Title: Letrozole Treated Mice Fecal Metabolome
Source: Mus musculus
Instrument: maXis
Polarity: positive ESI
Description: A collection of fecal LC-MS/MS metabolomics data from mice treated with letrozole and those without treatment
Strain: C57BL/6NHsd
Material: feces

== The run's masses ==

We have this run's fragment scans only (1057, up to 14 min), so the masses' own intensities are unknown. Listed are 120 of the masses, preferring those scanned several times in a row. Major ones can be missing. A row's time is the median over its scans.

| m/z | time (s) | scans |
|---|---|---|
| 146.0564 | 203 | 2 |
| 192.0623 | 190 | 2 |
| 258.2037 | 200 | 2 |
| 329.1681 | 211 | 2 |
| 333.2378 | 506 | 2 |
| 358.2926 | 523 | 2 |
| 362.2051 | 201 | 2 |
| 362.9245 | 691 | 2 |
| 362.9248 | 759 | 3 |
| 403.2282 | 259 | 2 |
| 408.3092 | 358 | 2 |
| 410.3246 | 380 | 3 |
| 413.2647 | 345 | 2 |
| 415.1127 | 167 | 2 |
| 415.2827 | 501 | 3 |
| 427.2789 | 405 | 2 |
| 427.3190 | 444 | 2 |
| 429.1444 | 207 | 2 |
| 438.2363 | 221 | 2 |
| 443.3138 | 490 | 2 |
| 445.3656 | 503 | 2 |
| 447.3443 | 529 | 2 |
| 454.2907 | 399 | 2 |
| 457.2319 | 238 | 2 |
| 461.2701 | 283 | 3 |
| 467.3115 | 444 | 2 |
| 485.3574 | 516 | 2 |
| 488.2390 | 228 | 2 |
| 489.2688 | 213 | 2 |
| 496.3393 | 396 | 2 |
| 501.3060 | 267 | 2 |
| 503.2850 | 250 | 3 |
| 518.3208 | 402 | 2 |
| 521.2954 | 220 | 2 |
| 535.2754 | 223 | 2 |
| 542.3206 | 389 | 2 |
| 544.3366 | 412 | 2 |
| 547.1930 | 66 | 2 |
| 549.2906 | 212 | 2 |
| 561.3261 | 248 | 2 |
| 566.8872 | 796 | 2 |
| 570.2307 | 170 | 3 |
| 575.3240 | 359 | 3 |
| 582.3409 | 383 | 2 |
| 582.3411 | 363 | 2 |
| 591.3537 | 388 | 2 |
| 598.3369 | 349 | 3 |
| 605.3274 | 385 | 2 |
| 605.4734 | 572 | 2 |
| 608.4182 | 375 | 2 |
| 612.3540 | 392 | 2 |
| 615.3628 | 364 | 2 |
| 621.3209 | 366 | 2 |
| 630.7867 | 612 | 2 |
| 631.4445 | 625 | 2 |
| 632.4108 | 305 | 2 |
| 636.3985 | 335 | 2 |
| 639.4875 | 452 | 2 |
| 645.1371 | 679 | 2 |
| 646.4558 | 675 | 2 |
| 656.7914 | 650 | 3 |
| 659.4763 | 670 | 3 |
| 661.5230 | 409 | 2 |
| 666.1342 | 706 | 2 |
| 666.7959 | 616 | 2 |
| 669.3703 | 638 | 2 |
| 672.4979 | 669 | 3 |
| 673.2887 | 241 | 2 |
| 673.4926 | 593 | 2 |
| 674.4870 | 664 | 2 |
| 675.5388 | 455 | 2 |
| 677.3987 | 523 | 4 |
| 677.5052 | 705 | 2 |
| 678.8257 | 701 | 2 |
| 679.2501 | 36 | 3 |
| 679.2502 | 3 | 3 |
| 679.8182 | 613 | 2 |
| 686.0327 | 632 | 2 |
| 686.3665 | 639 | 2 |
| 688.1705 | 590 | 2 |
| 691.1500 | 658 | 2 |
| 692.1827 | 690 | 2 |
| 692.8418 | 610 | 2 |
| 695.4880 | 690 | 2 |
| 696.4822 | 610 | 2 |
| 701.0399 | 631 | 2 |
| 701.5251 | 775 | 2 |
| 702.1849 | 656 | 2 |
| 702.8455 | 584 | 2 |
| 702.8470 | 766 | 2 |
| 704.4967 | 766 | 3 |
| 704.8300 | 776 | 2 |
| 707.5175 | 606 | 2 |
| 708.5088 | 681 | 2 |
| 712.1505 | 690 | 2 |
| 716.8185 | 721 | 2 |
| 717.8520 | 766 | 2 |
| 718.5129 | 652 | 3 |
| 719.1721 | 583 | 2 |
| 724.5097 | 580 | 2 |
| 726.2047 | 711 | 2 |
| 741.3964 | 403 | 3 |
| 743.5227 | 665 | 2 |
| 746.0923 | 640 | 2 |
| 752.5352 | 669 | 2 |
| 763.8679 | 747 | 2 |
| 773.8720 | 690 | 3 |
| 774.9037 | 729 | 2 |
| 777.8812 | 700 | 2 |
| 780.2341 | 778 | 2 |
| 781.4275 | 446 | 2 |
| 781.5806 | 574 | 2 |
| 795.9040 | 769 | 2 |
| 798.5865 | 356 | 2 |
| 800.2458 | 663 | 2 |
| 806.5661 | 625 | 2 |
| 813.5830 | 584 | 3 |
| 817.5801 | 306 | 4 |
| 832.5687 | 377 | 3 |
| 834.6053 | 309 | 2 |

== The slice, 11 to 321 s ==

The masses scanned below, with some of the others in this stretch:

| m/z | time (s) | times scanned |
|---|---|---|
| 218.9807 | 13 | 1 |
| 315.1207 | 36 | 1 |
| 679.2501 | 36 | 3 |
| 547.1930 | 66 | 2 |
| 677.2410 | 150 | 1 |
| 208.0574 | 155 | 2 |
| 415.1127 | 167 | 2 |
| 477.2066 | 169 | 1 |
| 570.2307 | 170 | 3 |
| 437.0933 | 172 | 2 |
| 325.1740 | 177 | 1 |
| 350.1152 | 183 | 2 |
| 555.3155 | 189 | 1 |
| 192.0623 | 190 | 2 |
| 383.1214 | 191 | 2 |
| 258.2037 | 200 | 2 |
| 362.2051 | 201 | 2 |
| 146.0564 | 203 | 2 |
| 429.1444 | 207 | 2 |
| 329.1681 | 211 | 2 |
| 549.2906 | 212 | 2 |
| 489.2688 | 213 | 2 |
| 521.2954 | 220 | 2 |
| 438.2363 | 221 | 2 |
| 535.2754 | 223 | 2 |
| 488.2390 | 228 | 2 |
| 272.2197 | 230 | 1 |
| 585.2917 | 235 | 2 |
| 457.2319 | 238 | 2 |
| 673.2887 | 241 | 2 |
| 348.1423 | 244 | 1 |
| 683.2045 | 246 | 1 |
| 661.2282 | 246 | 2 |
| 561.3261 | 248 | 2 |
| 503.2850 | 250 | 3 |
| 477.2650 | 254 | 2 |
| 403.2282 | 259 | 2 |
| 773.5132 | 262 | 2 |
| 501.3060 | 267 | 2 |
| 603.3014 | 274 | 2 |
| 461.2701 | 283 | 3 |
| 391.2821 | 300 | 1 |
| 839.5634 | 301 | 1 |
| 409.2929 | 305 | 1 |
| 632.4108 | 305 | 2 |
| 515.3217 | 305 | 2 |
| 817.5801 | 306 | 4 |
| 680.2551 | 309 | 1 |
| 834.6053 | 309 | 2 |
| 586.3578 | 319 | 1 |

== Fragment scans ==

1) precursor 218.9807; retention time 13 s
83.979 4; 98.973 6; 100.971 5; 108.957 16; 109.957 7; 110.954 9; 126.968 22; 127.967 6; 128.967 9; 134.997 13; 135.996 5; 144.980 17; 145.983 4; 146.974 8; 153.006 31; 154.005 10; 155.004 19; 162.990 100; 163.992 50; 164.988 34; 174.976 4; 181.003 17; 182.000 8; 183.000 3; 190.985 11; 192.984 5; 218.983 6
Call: Losses from the precursor: CO to 190.985, C2H2O3 to 144.980.

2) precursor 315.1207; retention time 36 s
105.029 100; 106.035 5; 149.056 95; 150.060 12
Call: Best ion formula, uncertain: C18H19O5+. A better scan would help confirm this. Much of the strong signal is not assigned to this ion.

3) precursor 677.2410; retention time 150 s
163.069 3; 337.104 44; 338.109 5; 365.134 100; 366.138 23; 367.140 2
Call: Formula candidates: C28H41N2O17+, score 0.11.

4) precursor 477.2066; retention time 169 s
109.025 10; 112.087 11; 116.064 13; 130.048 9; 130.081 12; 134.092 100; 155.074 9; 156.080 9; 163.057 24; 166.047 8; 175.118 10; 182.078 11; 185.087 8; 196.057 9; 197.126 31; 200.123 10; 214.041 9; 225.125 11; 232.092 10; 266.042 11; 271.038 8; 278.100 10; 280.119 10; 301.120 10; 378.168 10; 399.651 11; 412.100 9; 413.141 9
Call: Fragments with one fitting formula: 156.080 C11H10N+, 130.048 C5H8NO3+.

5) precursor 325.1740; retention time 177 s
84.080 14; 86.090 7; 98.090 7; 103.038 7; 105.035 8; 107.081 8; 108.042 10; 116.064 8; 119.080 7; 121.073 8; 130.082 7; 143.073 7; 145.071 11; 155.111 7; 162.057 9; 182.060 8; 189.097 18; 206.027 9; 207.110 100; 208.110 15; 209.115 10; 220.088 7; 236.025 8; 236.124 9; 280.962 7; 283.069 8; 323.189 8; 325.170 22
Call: Fragments with one fitting formula: 119.080 C4H11N2O2+, 103.038 C4H7O3+, 84.080 C5H10N+. Formula candidates: C16H25N2O5+, score 0.17.

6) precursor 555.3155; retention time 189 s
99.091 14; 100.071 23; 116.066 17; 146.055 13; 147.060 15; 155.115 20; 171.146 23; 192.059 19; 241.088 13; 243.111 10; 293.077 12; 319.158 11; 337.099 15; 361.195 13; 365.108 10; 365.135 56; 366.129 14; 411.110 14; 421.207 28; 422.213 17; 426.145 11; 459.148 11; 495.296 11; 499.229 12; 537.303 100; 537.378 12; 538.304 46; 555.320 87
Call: Losses from the precursor: H2O to 537.303. Fragments with one fitting formula: 99.091 C5H11N2+.

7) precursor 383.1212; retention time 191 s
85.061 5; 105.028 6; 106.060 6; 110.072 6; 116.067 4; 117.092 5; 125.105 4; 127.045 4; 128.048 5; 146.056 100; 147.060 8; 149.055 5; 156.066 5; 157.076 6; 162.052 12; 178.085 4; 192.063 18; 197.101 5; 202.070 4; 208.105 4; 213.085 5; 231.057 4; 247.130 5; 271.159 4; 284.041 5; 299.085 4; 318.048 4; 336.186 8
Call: Best ion formula, uncertain: C20H19N2O6+. This ion alone may not settle the call.
Peak assignments: 105.028 C2H5N2O3+; 128.048 C9H6N+; 192.063 C10H10NO3+ loss of C10H9NO3; 213.085 C9H13N2O4+ loss of C11H6O2

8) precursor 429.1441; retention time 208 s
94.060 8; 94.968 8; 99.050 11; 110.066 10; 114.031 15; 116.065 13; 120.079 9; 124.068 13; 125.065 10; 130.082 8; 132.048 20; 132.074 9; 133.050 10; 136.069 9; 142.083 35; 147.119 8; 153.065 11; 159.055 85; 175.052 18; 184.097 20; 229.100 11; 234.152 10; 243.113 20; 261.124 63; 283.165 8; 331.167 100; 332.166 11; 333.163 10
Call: Ion C15H30N2O8PS+, likely [M+H]+ of C15H29N2O8PS; structure open. Class: Carboxylic acids and derivatives.
Ranked candidates for C15H29N2O8PS [M+H]+: 47% butanoyl-4'-phosphopantetheine, CCCC(=O)SCCNC(=O)CCNC(=O)C(O)C(C)(C)COP(=O)(O)O; 53% not listed
Peak assignments: 114.031 CH9NO3P+; 120.079 C8H10N+; 147.119 C8H19S+; 153.065 C5H14O3P+; 184.097 C12H12N2+•; 261.124 C11H21N2O3S+ loss of C4H9O5P; 331.167 C15H27N2O4S+ loss of H3PO4

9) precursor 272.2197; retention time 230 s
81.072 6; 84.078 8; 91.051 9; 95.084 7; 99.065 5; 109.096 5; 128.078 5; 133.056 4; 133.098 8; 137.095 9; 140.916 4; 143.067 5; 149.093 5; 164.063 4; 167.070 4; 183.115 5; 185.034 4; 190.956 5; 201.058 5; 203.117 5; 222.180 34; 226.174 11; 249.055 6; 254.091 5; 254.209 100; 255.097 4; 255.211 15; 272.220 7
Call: Best ion formula, uncertain: C15H30NO3+.
Peak assignments: 95.084 C7H11+ loss of C8H19NO3; 137.095 C9H13O+; 254.209 C15H28NO2+ loss of H2O; 272.220 C15H30NO3+ precursor

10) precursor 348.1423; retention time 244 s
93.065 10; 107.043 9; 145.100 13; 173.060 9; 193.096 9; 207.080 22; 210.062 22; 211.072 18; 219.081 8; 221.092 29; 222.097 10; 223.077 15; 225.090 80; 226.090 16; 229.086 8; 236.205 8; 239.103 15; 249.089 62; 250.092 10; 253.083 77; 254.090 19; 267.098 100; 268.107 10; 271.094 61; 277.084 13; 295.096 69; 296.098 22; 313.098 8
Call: Ion C18H22NO6+, likely [M+NH4]+ of C18H18O6; structure open.
Peak assignments: 145.100 C11H13+; 211.072 C14H11O2+ loss of C4H11NO4; 221.092 C16H13O+; 239.103 C16H15O2+ loss of C2H7NO4; 249.089 C17H13O2+; 253.083 C16H13O3+; 254.090 C16H14O3+•; 267.098 C17H15O3+; 268.107 C17H16O3+•; 271.094 C16H15O4+ loss of C2H7NO2; 277.084 C18H13O3+

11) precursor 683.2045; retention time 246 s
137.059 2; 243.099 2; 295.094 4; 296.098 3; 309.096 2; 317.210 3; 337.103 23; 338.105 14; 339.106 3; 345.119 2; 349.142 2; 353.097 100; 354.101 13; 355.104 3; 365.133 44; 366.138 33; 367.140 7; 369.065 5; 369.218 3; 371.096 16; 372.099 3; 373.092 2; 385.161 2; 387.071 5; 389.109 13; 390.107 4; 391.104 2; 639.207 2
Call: Comes out with scan 10, and together they fit one molecule, C18H18O6, as [M+NH4]+ there and [2M+Na]+ here. That would make the ion C36H36NaO12+.
Peak assignments: 295.094 C18H15O4+; 389.109 C25H18NaO3+

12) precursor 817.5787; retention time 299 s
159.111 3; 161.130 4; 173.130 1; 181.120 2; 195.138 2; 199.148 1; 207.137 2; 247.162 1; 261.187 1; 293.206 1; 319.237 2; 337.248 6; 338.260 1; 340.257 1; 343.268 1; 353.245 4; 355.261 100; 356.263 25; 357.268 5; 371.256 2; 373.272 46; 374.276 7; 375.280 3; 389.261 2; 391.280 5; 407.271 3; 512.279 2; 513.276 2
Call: Composition C48H81O10+; not identified further. Class: Steroids and steroid derivatives.
Peak assignments: 337.248 C24H33O+; 353.245 C24H33O2+; 355.261 C24H35O2+; 373.272 C24H37O3+; 391.280 C24H39O4+

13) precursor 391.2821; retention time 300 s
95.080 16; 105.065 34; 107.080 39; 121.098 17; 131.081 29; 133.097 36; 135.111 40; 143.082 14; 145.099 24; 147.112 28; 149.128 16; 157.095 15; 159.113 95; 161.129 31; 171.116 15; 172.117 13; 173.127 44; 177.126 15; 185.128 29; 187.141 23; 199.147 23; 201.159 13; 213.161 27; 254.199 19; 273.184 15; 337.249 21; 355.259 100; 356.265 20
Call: Best ion formula, uncertain: C24H39O4+. This ion alone may not settle the call. Much of the strong signal is not assigned to this ion.

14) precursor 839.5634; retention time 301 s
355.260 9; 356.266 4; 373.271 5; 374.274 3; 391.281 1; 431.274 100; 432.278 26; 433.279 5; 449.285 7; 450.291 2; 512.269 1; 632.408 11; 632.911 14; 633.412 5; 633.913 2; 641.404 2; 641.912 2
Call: Composition C48H80NaO10+; not identified further. Class: Steroids and steroid derivatives.
Peak assignments: 355.260 C24H35O2+; 373.271 C24H37O3+

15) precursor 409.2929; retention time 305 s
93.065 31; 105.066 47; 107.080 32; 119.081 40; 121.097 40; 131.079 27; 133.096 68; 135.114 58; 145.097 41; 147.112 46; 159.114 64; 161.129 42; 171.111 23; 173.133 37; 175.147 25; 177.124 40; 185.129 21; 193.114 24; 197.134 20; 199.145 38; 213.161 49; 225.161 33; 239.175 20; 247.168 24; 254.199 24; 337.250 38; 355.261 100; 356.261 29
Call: Composition C24H41O5+; not identified further. Much of the strong signal is not assigned to this ion.

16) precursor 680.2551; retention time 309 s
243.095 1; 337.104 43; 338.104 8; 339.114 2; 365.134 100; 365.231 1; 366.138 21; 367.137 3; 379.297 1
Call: Formula candidates: C32H42NO15+, score 0.24.

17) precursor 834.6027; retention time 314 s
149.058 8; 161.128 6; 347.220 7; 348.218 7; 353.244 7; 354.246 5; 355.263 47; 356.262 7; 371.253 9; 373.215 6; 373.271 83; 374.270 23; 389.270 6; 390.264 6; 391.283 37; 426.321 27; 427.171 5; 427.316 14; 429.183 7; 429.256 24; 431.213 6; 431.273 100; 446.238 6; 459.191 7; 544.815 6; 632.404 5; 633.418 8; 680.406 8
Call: Best ion formula, uncertain: C48H84NO10+. Class: Steroids and steroid derivatives.
Peak assignments: 149.058 C9H9O2+; 353.244 C24H33O2+; 354.246 C16H36NO7+; 371.253 C24H35O3+; 373.215 C26H29O2+; 373.271 C24H37O3+; 391.283 C27H37NO+•; 426.321 C32H42+•; 427.171 C24H27O7+; 427.316 C28H43O3+; 429.256 C26H37O5+; 431.273 C26H39O5+

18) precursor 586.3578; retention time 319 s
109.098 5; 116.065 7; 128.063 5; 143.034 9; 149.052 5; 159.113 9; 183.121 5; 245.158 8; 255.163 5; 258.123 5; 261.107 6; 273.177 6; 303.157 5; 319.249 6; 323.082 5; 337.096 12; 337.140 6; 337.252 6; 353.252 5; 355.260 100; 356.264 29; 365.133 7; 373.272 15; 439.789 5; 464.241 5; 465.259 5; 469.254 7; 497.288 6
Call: Best ion formula, uncertain: C30H52NO10+. Much of the strong signal is not assigned to this ion.

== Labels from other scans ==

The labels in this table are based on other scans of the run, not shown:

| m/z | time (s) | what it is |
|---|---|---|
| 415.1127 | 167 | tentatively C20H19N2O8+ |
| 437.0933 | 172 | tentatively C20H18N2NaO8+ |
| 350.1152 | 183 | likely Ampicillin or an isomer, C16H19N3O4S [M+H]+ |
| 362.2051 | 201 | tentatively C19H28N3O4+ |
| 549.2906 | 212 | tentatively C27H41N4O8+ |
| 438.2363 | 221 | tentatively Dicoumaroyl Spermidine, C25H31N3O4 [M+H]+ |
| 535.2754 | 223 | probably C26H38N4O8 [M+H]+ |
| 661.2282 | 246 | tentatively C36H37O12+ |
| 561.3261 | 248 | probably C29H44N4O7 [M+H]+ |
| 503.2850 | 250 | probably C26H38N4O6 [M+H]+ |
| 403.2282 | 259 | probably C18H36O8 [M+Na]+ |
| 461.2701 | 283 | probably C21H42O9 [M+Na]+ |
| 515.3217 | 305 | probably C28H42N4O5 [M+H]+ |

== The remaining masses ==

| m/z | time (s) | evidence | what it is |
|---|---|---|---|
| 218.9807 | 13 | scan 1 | no label |
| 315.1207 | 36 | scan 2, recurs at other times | tentatively C18H19O5+ (the spectrum may be mixed) (perhaps background, or a peak's tail) |
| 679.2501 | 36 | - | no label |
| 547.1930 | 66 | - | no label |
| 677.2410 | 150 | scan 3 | no label |
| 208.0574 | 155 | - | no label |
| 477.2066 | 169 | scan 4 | no label |
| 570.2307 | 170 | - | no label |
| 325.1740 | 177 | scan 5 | no label |
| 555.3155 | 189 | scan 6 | no label |
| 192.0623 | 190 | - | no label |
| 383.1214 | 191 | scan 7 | tentatively C20H19N2O6+ |
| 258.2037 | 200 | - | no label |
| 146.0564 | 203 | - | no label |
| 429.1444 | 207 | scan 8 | probably C15H29N2O8PS [M+H]+ |
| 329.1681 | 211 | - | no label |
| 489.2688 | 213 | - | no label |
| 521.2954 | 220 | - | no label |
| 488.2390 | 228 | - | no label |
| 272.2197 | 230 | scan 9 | tentatively C15H30NO3+ |
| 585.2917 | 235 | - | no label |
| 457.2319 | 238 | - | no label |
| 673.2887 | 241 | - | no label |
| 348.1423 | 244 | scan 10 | probably C18H18O6 [M+NH4]+ |
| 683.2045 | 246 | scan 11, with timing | probably [2M+Na]+ of the molecule that gives 348.1423 (C18H18O6) |
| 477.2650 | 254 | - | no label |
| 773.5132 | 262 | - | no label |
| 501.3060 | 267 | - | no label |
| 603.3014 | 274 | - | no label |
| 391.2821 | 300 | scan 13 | tentatively C24H39O4+ (the spectrum may be mixed) |
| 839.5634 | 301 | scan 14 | C48H80NaO10+ |
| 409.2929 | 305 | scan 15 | probably C24H41O5+ (the spectrum may be mixed) |
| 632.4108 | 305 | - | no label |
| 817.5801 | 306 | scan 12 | C48H81O10+ |
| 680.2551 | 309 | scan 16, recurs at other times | no label (perhaps background, or a peak's tail) |
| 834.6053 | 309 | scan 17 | tentatively C48H84NO10+ |
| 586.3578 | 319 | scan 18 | tentatively C30H52NO10+ (the spectrum may be mixed) |

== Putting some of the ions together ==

- At 244 s, 2 masses probably come from one molecule, C18H18O6: 348.1423 [M+NH4]+ and 683.2045 [2M+Na]+.